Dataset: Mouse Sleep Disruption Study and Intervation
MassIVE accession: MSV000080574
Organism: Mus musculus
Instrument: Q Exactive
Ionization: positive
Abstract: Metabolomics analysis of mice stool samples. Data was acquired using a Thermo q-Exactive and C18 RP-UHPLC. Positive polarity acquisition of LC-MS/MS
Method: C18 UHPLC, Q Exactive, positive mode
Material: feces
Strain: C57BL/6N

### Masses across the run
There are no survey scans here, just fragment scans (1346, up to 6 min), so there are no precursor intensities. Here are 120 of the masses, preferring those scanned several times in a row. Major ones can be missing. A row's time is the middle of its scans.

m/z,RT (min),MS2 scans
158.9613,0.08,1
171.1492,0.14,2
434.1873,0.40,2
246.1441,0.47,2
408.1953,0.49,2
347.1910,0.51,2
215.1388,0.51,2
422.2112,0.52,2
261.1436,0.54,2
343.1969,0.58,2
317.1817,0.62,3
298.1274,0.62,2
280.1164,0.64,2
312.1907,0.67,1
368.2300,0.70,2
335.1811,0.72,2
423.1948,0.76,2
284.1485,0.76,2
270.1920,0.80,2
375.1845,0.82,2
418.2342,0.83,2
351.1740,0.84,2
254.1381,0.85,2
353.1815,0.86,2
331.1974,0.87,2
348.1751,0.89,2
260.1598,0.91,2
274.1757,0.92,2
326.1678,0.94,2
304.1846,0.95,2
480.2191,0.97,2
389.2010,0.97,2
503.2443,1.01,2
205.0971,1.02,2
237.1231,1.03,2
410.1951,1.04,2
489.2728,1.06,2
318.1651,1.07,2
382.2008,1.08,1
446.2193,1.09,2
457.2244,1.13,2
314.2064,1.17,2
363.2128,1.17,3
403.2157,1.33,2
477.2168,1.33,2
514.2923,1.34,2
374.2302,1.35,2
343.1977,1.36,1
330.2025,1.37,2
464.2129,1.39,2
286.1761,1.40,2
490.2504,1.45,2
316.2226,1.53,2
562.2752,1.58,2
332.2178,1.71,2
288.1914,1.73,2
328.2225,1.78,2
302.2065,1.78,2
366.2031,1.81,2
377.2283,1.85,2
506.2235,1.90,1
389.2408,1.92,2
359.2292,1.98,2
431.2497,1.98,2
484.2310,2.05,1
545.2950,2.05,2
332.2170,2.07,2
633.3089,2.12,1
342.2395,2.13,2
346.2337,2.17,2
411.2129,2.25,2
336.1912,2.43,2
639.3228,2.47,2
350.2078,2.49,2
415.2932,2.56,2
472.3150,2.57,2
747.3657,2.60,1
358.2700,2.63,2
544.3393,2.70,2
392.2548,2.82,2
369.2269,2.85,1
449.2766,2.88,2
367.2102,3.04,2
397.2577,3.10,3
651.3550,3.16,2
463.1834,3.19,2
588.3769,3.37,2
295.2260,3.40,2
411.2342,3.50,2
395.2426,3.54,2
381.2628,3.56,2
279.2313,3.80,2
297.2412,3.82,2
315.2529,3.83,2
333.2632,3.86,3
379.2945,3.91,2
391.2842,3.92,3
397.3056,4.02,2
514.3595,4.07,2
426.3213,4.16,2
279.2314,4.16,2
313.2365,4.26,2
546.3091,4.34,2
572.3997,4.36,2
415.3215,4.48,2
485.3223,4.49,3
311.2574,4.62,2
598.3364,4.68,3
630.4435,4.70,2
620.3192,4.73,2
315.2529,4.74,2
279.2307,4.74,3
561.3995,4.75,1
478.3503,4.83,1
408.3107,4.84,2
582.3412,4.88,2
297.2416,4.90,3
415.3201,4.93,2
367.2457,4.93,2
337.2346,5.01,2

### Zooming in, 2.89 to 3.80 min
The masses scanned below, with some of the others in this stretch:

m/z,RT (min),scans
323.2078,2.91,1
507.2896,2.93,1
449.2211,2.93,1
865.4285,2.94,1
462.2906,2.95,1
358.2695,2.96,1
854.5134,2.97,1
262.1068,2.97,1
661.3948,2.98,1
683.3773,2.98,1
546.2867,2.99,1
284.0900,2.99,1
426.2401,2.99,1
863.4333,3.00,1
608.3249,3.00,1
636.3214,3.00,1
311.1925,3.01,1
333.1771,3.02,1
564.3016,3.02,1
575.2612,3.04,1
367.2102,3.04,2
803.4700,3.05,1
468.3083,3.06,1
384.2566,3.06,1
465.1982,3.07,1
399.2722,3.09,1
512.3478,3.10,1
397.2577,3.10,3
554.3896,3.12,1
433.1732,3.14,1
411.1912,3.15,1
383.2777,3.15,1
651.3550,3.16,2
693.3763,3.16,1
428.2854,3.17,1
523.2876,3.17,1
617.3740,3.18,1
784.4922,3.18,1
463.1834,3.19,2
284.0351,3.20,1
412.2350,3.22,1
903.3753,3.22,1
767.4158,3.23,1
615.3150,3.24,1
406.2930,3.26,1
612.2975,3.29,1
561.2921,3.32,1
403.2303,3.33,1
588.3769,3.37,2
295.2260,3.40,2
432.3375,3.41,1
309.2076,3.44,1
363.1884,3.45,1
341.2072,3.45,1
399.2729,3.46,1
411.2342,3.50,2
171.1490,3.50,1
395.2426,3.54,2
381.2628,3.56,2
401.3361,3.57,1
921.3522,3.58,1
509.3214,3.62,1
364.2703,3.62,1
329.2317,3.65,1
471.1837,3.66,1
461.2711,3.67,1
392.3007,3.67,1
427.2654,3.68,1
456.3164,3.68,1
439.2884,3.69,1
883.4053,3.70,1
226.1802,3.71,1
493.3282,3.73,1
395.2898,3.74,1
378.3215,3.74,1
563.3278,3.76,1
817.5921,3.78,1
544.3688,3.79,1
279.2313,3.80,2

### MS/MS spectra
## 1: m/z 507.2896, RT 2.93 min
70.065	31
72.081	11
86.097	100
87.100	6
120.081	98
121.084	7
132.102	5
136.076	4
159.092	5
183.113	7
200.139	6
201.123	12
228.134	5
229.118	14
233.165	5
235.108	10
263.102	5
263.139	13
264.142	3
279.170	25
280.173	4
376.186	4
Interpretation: Fragments with one fitting formula: 86.097 C5H12N+, 72.081 C4H10N+, 70.065 C4H8N+. Commonly read as 86.097 (leucine or isoleucine immonium), 70.065 (proline immonium), though other structures fit.

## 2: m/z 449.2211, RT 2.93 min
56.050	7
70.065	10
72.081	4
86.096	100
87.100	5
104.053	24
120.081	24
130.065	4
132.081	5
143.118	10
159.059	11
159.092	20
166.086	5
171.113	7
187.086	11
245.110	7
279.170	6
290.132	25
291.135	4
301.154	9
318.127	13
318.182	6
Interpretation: C22H33N4O4S+; most likely C22H32N4O4S as [M+H]+. No structure assigned.
Annotated peaks:
  318.182 = C17H24N3O3+ (C5H9NOS lost)
  318.127 = C16H20N3O2S+ (C6H13NO2 lost)
  301.154 = C17H21N2O3+ (C5H12N2OS lost)
  290.132 = C15H20N3OS+ (C7H13NO3 lost)
  279.170 = C15H23N2O3+ (C7H10N2OS lost)
  245.110 = C14H17N2S+
  187.086 = C11H11N2O+
  171.113 = C8H15N2O2+
  166.086 = C9H12NO2+
  159.092 = C10H11N2+
  159.059 = C6H11N2OS+
  143.118 = C7H15N2O+
  132.081 = C9H10N+
  130.065 = C9H8N+
  104.053 = C4H10NS+
  86.096 = C5H12N+
  72.081 = C4H10N+
  70.065 = C4H8N+
  56.050 = C3H6N+

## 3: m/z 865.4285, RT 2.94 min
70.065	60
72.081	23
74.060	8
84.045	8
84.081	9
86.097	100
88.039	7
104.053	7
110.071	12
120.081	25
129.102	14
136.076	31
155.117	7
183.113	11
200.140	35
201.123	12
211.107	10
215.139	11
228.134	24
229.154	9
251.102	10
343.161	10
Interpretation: Fragments with one fitting formula: 110.071 C5H8N3+, 88.039 C3H6NO2+, 86.097 C5H12N+, 84.081 C5H10N+, 84.045 C4H6NO+, 74.060 C3H8NO+, 72.081 C4H10N+, 70.065 C4H8N+. Commonly read as 86.097 (leucine or isoleucine immonium), 70.065 (proline immonium), though other structures fit.

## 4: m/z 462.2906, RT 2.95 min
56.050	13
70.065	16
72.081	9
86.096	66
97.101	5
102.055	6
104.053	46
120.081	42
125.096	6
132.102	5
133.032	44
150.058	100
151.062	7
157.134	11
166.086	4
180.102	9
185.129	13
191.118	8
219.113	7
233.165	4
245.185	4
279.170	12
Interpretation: Ion formula probably C23H44NO6S+. A better scan would help confirm this.
Annotated peaks:
  180.102 = C10H14NO2+
  150.058 = C5H12NO2S+
  133.032 = C5H9O2S+
  132.102 = C6H14NO2+
  125.096 = C8H13O+
  104.053 = C4H10NS+
  102.055 = C4H8NO2+
  97.101 = C7H13+
  86.096 = C5H12N+
  72.081 = C4H10N+
  70.065 = C4H8N+
  56.050 = C3H6N+

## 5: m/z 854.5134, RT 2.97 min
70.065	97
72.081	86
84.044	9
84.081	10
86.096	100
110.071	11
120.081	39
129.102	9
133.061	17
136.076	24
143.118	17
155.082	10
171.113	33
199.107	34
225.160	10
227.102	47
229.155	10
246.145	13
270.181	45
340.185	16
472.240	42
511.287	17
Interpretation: Fragments with one fitting formula: 171.113 C8H15N2O2+, 155.082 C7H11N2O2+, 110.071 C5H8N3+, 86.096 C5H12N+, 84.081 C5H10N+, 84.044 C4H6NO+, 72.081 C4H10N+, 70.065 C4H8N+. Commonly read as 86.096 (leucine or isoleucine immonium), 70.065 (proline immonium), though other structures fit.

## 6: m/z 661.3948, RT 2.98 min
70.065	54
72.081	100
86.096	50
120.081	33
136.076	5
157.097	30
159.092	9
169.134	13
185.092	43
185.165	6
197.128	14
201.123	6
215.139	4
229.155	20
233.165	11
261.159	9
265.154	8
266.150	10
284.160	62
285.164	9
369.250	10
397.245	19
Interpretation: Fragments with one fitting formula: 169.134 C9H17N2O+, 159.092 C10H11N2+, 157.097 C7H13N2O2+, 86.096 C5H12N+, 72.081 C4H10N+, 70.065 C4H8N+. Commonly read as 86.096 (leucine or isoleucine immonium), 70.065 (proline immonium), though other structures fit.

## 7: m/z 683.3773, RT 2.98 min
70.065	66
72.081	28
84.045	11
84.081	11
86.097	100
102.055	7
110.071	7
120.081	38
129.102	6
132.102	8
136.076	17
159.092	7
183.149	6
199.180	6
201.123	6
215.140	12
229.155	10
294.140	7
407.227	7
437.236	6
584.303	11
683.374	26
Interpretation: Fragments with one fitting formula: 159.092 C10H11N2+, 110.071 C5H8N3+, 102.055 C4H8NO2+, 86.097 C5H12N+, 84.081 C5H10N+, 84.045 C4H6NO+, 72.081 C4H10N+, 70.065 C4H8N+. Commonly read as 86.097 (leucine or isoleucine immonium), 70.065 (proline immonium), though other structures fit.

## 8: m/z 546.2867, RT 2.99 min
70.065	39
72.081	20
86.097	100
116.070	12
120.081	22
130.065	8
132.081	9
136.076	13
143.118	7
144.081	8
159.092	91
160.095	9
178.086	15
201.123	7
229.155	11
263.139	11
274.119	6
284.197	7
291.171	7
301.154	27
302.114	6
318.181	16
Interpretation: Fragments with one fitting formula: 159.092 C10H11N2+, 144.081 C10H10N+, 143.118 C7H15N2O+, 132.081 C9H10N+, 130.065 C9H8N+, 116.070 C5H10NO2+, 86.097 C5H12N+, 72.081 C4H10N+, 70.065 C4H8N+. Commonly read as 159.092 (tryptophan immonium), 86.097 (leucine or isoleucine immonium), 70.065 (proline immonium), though other structures fit.

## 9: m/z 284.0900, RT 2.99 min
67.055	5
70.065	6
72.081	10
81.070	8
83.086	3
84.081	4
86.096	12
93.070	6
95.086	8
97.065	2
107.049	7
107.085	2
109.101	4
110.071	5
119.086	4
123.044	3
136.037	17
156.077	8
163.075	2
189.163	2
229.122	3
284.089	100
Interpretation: Ion formula probably C14H15NNaO4+.
Annotated peaks:
  284.089 = C14H15NNaO4+ (precursor)
  163.075 = C10H11O2+ (C4H4NNaO2 lost)
  136.037 = C5H7NNaO2+ (C9H8O2 lost)
  123.044 = C7H7O2+ (C7H8NNaO2 lost)
  119.086 = C9H11+ (C5H4NNaO4 lost)
  109.101 = C8H13+ (C6H2NNaO4 lost)
  107.085 = C8H11+ (C6H4NNaO4 lost)
  107.049 = C7H7O+ (C7H8NNaO3 lost)
  97.065 = C6H9O+ (C8H6NNaO3 lost)
  95.086 = C7H11+ (C7H4NNaO4 lost)
  93.070 = C7H9+ (C7H6NNaO4 lost)
  84.081 = C5H10N+
  83.086 = C6H11+
  81.070 = C6H9+
  72.081 = C4H10N+
  70.065 = C4H8N+
  67.055 = C5H7+

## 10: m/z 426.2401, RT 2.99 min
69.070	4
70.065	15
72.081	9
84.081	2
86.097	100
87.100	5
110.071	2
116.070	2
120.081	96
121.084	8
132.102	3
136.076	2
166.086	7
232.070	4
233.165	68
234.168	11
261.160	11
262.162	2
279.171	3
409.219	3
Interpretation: C24H32N3O4+; most likely C24H31N3O4 as [M+H]+. No structure assigned. Likely class: Polypeptides.
Annotated peaks:
  261.160 = C15H21N2O2+ (C9H11NO2 lost)
  233.165 = C14H21N2O+ (C10H11NO3 lost)
  232.070 = C11H10N3O3+ (C13H22O lost)
  166.086 = C9H12NO2+
  86.097 = C5H12N+
  72.081 = C4H10N+
  70.065 = C4H8N+
Chance of each structure for C24H31N3O4 [M+H]+:
  Phe-Leu-Phe, CC(C)CC(NC(=O)C(N)Cc1ccccc1)C(=O)NC(Cc1ccccc1)C(=O)O: 0.25
  Leu-Phe-Phe, CC(C)CC(N)C(=O)NC(Cc1ccccc1)C(=O)NC(Cc1ccccc1)C(=O)O: 0.14
  Phe-Phe-Leu, CC(C)CC(NC(=O)C(Cc1ccccc1)NC(=O)C(N)Cc1ccccc1)C(=O)O: 0.04
  Phe-Ile-Phe, CCC(C)C(NC(=O)C(N)Cc1ccccc1)C(=O)NC(Cc1ccccc1)C(=O)O: 0.03
  none of these: 0.54

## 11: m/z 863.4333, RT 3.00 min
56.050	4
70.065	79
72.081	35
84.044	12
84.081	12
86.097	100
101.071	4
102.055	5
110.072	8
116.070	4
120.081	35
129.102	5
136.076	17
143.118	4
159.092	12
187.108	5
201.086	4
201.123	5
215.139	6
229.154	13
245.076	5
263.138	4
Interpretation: Fragments with one fitting formula: 159.092 C10H11N2+, 102.055 C4H8NO2+, 86.097 C5H12N+, 84.081 C5H10N+, 84.044 C4H6NO+, 72.081 C4H10N+, 70.065 C4H8N+. Commonly read as 86.097 (leucine or isoleucine immonium), 70.065 (proline immonium), though other structures fit.

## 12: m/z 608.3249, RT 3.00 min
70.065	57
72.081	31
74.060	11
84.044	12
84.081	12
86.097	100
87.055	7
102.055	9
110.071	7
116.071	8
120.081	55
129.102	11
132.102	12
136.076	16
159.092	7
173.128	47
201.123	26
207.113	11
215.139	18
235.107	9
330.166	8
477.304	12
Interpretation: Fragments with one fitting formula: 173.128 C8H17N2O2+, 159.092 C10H11N2+, 132.102 C6H14NO2+, 116.071 C5H10NO2+, 102.055 C4H8NO2+, 87.055 C3H7N2O+, 86.097 C5H12N+, 84.081 C5H10N+, 84.044 C4H6NO+, 74.060 C3H8NO+, 72.081 C4H10N+, 70.065 C4H8N+. Commonly read as 86.097 (leucine or isoleucine immonium), 70.065 (proline immonium), though other structures fit.

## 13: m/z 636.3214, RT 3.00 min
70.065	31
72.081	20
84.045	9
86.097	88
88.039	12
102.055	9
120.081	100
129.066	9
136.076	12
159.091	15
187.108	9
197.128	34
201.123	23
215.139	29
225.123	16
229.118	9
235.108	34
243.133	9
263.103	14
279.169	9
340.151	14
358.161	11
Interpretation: Fragments with one fitting formula: 159.091 C10H11N2+, 129.066 C5H9N2O2+, 102.055 C4H8NO2+, 88.039 C3H6NO2+, 86.097 C5H12N+, 84.045 C4H6NO+, 72.081 C4H10N+, 70.065 C4H8N+. Commonly read as 159.091 (tryptophan immonium), 86.097 (leucine or isoleucine immonium), 70.065 (proline immonium), though other structures fit.

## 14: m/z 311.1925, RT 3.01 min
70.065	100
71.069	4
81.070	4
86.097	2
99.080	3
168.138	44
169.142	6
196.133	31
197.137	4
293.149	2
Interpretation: Fragments with one fitting formula: 168.138 C10H18NO+, 70.065 C4H8N+. Commonly read as 70.065 (proline immonium), though other structures fit.

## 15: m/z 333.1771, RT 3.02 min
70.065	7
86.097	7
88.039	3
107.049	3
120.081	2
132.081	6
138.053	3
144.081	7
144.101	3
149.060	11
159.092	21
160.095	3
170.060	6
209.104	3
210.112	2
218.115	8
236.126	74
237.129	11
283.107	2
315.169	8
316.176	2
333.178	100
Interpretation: C16H26N2NaO4+; most likely C16H26N2O4 as [M+Na]+. No structure assigned. Likely class: Carboxylic acids and derivatives.
Annotated peaks:
  333.178 = C16H26N2NaO4+ (precursor)
  315.169 = C16H24N2NaO3+ (H2O lost)
  236.126 = C11H19NNaO3+ (C5H7NO lost)
  218.115 = C11H17NNaO2+ (C5H9NO2 lost)
  170.060 = C11H8NO+
  159.092 = C10H11N2+
  149.060 = C9H9O2+ (C7H17N2NaO2 lost)
  144.101 = C7H14NO2+ (C9H12NNaO2 lost)
  144.081 = C10H10N+
  132.081 = C9H10N+
  88.039 = C3H6NO2+
  86.097 = C5H12N+
  70.065 = C4H8N+

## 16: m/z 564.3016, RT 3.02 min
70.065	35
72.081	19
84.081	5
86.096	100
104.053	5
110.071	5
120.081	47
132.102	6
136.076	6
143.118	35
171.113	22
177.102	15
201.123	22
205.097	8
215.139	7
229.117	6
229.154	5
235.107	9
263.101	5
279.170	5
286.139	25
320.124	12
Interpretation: Composition C27H42N5O8+; not identified further. This ion alone may not settle the call.
Annotated peaks:
  320.124 = C15H18N3O5+
  286.139 = C12H20N3O5+
  279.170 = C15H23N2O3+
  235.107 = C12H15N2O3+
  229.154 = C11H21N2O3+
  229.117 = C10H17N2O4+
  215.139 = C10H19N2O3+
  205.097 = C11H13N2O2+
  201.123 = C9H17N2O3+
  177.102 = C10H13N2O+
  171.113 = C8H15N2O2+
  143.118 = C7H15N2O+
  132.102 = C6H14NO2+
  110.071 = C5H8N3+
  86.096 = C5H12N+
  84.081 = C5H10N+
  72.081 = C4H10N+
  70.065 = C4H8N+

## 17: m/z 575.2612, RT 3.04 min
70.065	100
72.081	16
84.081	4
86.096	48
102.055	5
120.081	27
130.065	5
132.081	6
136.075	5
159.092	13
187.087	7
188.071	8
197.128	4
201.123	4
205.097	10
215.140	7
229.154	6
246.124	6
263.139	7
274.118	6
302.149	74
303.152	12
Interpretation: Composition C30H35N6O6+; not identified further. Likely class: Polypeptides. A better scan would help confirm this.
Annotated peaks:
  302.149 = C16H20N3O3+
  274.118 = C14H16N3O3+
  263.139 = C14H19N2O3+
  246.124 = C13H16N3O2+
  229.154 = C11H21N2O3+
  215.140 = C10H19N2O3+
  205.097 = C11H13N2O2+
  201.123 = C9H17N2O3+
  197.128 = C10H17N2O2+
  188.071 = C11H10NO2+
  187.087 = C11H11N2O+
  159.092 = C10H11N2+
  132.081 = C9H10N+
  130.065 = C9H8N+
  102.055 = C4H8NO2+
  86.096 = C5H12N+
  84.081 = C5H10N+
  72.081 = C4H10N+
  70.065 = C4H8N+

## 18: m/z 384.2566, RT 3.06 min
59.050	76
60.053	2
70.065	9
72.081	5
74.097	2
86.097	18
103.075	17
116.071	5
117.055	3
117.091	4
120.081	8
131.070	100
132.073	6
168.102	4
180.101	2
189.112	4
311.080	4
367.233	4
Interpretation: C17H38NO8+; most likely C17H34O8 as [M+NH4]+. No structure assigned.
Annotated peaks:
  367.233 = C17H35O8+ (NH3 lost)
  131.070 = C6H11O3+
  117.091 = C6H13O2+
  103.075 = C5H11O2+
  59.050 = C3H7O+

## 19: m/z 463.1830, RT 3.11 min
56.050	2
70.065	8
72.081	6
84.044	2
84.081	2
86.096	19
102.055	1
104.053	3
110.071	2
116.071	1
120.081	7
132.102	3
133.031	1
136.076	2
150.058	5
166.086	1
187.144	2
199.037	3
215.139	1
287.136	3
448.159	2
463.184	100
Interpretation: Tentatively Diferuloyl putrescine, COc1cc(C=CC(=O)NCCCCNC(=O)C=Cc2ccc(O)c(OC)c2)ccc1O (C24H28N2O6, [M+Na]+). Likely class: Cinnamic acids and derivatives.
Annotated peaks:
  463.184 = C24H28N2NaO6+ (precursor)
  287.136 = C14H20N2NaO3+ (C10H8O3 lost)
  199.037 = C10H8NaO3+
  187.144 = C9H19N2O2+
  166.086 = C9H12NO2+
  132.102 = C6H14NO2+
  116.071 = C5H10NO2+
  102.055 = C4H8NO2+
  86.096 = C5H12N+
  84.081 = C5H10N+
  84.044 = C4H6NO+
  72.081 = C4H10N+
  70.065 = C4H8N+
  56.050 = C3H6N+
Chance of each structure for C24H28N2O6 [M+Na]+:
  Diferuloyl putrescine, COc1cc(C=CC(=O)NCCCCNC(=O)C=Cc2ccc(O)c(OC)c2)ccc1O: 0.64
  COc1ccc(C=CC(=O)NCCCCNC(=O)C=Cc2ccc(OC)c(O)c2)cc1O: 0.05
  none of these: 0.31

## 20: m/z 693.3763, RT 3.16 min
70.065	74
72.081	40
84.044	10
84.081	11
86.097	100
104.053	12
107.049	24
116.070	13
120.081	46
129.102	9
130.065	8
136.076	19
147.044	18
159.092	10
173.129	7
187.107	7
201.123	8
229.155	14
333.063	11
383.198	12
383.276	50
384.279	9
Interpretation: Fragments with one fitting formula: 159.092 C10H11N2+, 130.065 C9H8N+, 116.070 C5H10NO2+, 107.049 C7H7O+, 86.097 C5H12N+, 84.081 C5H10N+, 84.044 C4H6NO+, 72.081 C4H10N+, 70.065 C4H8N+. Commonly read as 86.097 (leucine or isoleucine immonium), 70.065 (proline immonium), though other structures fit.

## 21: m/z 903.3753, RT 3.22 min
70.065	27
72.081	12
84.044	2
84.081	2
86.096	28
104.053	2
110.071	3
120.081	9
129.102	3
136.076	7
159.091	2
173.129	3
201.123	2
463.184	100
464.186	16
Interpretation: Comes out with scan 19, and together they fit one molecule, C24H28N2O6, as [M+Na]+ there and [2M+Na]+ here. Tentatively Diferuloyl putrescine, COc1cc(C=CC(=O)NCCCCNC(=O)C=Cc2ccc(O)c(OC)c2)ccc1O or a related isomer (C24H28N2O6, [2M+Na]+). This ion alone may not settle the call.
Annotated peaks:
  86.096 = C5H12N+
  72.081 = C4H10N+
  70.065 = C4H8N+

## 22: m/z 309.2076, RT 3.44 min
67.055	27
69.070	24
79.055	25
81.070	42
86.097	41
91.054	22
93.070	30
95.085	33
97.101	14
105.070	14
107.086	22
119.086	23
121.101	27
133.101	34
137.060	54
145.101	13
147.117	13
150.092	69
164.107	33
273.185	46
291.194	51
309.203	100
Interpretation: Fragments with one fitting formula: 147.117 C11H15+, 145.101 C11H13+, 133.101 C10H13+, 121.101 C9H13+, 119.086 C9H11+, 107.086 C8H11+, 105.070 C8H9+, 97.101 C7H13+, 95.085 C7H11+, 93.070 C7H9+, 91.054 C7H7+, 86.097 C5H12N+, 81.070 C6H9+, 79.055 C6H7+, 69.070 C5H9+, 67.055 C5H7+. Commonly read as 91.054 (benzyl or tropylium), 86.097 (leucine or isoleucine immonium), though other structures fit.

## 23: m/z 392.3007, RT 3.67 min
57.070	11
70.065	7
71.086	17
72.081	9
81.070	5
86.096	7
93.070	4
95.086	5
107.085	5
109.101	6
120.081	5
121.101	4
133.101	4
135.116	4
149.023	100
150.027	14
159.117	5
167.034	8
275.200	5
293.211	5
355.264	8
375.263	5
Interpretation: Ion formula probably C20H42NO6+. This ion alone may not settle the call.

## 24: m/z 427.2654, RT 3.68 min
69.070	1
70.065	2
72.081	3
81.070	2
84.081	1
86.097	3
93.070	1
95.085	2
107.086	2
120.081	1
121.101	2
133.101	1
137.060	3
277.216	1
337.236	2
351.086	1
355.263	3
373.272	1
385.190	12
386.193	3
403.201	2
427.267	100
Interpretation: Fragments with one fitting formula: 133.101 C10H13+, 121.101 C9H13+, 107.086 C8H11+, 95.085 C7H11+, 93.070 C7H9+, 86.097 C5H12N+, 84.081 C5H10N+, 81.070 C6H9+, 72.081 C4H10N+, 70.065 C4H8N+, 69.070 C5H9+. Commonly read as 86.097 (leucine or isoleucine immonium), 70.065 (proline immonium), though other structures fit.

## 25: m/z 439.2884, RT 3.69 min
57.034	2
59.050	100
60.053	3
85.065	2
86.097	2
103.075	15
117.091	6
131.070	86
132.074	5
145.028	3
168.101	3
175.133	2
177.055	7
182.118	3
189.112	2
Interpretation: C21H43O9+; most likely C21H42O9 as [M+H]+. No structure assigned. Likely class: Organooxygen compounds.
Annotated peaks:
  177.055 = C10H9O3+
  131.070 = C6H11O3+
  117.091 = C6H13O2+
  103.075 = C5H11O2+
  59.050 = C3H7O+
Chance of each structure for C21H42O9 [M+H]+:
  CC(O)COC(C)COC(C)COC(C)COC(C)COC(C)COC(C)C(=O)O (in silico): 0.15
  CC(O)COC(C)COC(C)COC(C)COC(C)COC(C)COCCC(=O)O: 0.09
  none of these: 0.76

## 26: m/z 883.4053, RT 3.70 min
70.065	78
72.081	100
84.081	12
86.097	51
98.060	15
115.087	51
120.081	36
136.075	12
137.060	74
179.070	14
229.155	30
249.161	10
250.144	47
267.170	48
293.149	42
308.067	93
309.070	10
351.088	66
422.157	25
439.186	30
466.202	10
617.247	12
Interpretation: Fragments with one fitting formula: 115.087 C5H11N2O+, 86.097 C5H12N+, 84.081 C5H10N+, 72.081 C4H10N+, 70.065 C4H8N+. Commonly read as 86.097 (leucine or isoleucine immonium), 70.065 (proline immonium), though other structures fit.

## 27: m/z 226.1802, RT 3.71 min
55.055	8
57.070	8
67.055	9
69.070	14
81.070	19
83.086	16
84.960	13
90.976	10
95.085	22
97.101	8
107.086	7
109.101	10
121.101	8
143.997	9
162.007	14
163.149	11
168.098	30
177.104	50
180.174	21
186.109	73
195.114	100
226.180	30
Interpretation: Ion formula probably C13H24NO2+. Some main peaks are unassigned, so the spectrum may be mixed.

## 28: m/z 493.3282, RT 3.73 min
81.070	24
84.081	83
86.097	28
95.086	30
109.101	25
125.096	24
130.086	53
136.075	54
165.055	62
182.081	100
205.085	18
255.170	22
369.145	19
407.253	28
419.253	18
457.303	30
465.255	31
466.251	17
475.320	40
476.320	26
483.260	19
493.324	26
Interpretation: C27H45N2O6+; most likely C27H44N2O6 as [M+H]+. No structure assigned.
Annotated peaks:
  493.324 = C27H45N2O6+ (precursor)
  419.253 = C23H35N2O5+ (C4H10O lost)
  407.253 = C22H35N2O5+ (C5H10O lost)
  255.170 = C13H23N2O3+
  205.085 = C12H13O3+
  182.081 = C9H12NO3+
  165.055 = C9H9O3+
  130.086 = C6H12NO2+
  125.096 = C8H13O+
  109.101 = C8H13+
  95.086 = C7H11+
  86.097 = C5H12N+
  84.081 = C5H10N+
  81.070 = C6H9+

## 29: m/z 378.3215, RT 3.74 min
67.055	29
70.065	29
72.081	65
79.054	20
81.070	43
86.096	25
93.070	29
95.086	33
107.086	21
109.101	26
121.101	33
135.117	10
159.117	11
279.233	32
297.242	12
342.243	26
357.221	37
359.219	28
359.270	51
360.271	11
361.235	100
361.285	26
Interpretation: Ion formula probably C20H44NO5+. A better scan would help confirm this.
Annotated peaks:
  297.242 = C18H33O3+
  279.233 = C18H31O2+
  159.117 = C12H15+
  135.117 = C10H15+
  121.101 = C9H13+
  109.101 = C8H13+
  107.086 = C8H11+
  95.086 = C7H11+
  93.070 = C7H9+
  81.070 = C6H9+
  79.054 = C6H7+
  67.055 = C5H7+

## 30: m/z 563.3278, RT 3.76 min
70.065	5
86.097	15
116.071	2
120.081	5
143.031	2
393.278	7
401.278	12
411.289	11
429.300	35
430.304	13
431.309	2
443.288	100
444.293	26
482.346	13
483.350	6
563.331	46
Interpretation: Fragments with one fitting formula: 86.097 C5H12N+, 70.065 C4H8N+. Commonly read as 86.097 (leucine or isoleucine immonium), though other structures fit.

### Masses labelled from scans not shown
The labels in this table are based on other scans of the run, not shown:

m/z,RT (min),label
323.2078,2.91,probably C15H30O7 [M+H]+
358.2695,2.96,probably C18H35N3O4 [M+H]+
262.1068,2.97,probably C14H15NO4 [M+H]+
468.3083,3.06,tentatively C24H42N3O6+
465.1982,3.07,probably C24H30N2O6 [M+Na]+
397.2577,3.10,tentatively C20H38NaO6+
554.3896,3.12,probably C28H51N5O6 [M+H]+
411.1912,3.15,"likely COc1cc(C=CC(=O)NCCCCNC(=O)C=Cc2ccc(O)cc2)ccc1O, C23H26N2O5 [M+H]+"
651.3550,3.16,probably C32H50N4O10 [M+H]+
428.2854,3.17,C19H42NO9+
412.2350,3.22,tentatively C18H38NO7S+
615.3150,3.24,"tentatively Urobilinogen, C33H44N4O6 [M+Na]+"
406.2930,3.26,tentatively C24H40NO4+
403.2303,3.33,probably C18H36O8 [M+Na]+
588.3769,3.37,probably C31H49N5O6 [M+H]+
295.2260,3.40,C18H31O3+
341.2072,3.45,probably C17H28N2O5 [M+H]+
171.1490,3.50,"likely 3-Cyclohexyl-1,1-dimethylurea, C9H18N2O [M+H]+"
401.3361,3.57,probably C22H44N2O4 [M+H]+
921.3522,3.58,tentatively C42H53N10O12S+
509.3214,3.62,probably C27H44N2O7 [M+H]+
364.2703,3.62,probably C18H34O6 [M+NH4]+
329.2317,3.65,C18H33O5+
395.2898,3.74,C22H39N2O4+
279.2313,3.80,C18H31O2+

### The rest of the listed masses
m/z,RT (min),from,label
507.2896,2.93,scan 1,unknown
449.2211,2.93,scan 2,probably C22H32N4O4S [M+H]+
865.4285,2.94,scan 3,unknown
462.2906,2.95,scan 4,tentatively C23H44NO6S+
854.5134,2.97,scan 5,unknown
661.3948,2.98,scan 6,unknown
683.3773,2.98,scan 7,unknown
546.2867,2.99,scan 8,unknown
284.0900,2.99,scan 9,tentatively C14H15NNaO4+
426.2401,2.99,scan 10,probably C24H31N3O4 [M+H]+
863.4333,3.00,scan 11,unknown
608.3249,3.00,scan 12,unknown
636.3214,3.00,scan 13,unknown
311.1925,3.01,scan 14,unknown
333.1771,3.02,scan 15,probably C16H26N2O4 [M+Na]+
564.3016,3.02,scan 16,probably C27H42N5O8+
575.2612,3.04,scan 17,probably C30H35N6O6+
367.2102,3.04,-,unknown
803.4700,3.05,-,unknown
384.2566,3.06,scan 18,probably C17H34O8 [M+NH4]+
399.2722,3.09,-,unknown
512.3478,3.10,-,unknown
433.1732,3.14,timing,probably [M+Na]+ of the molecule that gives 411.1912 (C23H26N2O5)
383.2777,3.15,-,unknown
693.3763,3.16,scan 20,unknown
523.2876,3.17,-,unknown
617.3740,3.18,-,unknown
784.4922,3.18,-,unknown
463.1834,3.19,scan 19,"tentatively Diferuloyl putrescine, C24H28N2O6 [M+Na]+"
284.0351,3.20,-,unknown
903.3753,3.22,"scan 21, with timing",probably [2M+Na]+ of the molecule that gives 463.1834 (tentatively Diferuloyl putrescine)
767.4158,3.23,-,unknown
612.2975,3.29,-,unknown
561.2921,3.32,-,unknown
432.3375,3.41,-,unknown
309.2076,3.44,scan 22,unknown
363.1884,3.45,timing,probably [M+Na]+ of the molecule that gives 341.2072 (C17H28N2O5)
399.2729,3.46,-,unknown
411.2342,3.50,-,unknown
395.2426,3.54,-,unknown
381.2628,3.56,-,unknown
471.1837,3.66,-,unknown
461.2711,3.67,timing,probably [M+Na]+ of the molecule that gives 439.2884 (C21H42O9)
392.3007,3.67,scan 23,tentatively C20H42NO6+
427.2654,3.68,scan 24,unknown
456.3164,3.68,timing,probably [M+NH4]+ of the molecule that gives 439.2884 (C21H42O9)
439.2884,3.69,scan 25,probably C21H42O9 [M+H]+
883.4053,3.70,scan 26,unknown
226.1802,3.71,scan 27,tentatively C13H24NO2+ (the spectrum may be mixed)
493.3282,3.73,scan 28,probably C27H44N2O6 [M+H]+
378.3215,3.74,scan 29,tentatively C20H44NO5+
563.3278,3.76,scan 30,unknown
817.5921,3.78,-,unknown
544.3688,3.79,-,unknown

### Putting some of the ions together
- At 3.15 min, 2 masses probably come from one molecule, likely COc1cc(C=CC(=O)NCCCCNC(=O)C=Cc2ccc(O)cc2)ccc1O (C23H26N2O5): 411.1912 [M+H]+ and 433.1732 [M+Na]+.
- At 3.19 min, 2 masses probably come from one molecule, tentatively Diferuloyl putrescine (C24H28N2O6): 463.1834 [M+Na]+ and 903.3753 [2M+Na]+.
- At 3.45 min, 2 masses probably come from one molecule, C17H28N2O5: 341.2072 [M+H]+ and 363.1884 [M+Na]+.
- At 3.69 min, 3 masses probably come from one molecule, C21H42O9: 439.2884 [M+H]+, 461.2711 [M+Na]+ and 456.3164 [M+NH4]+.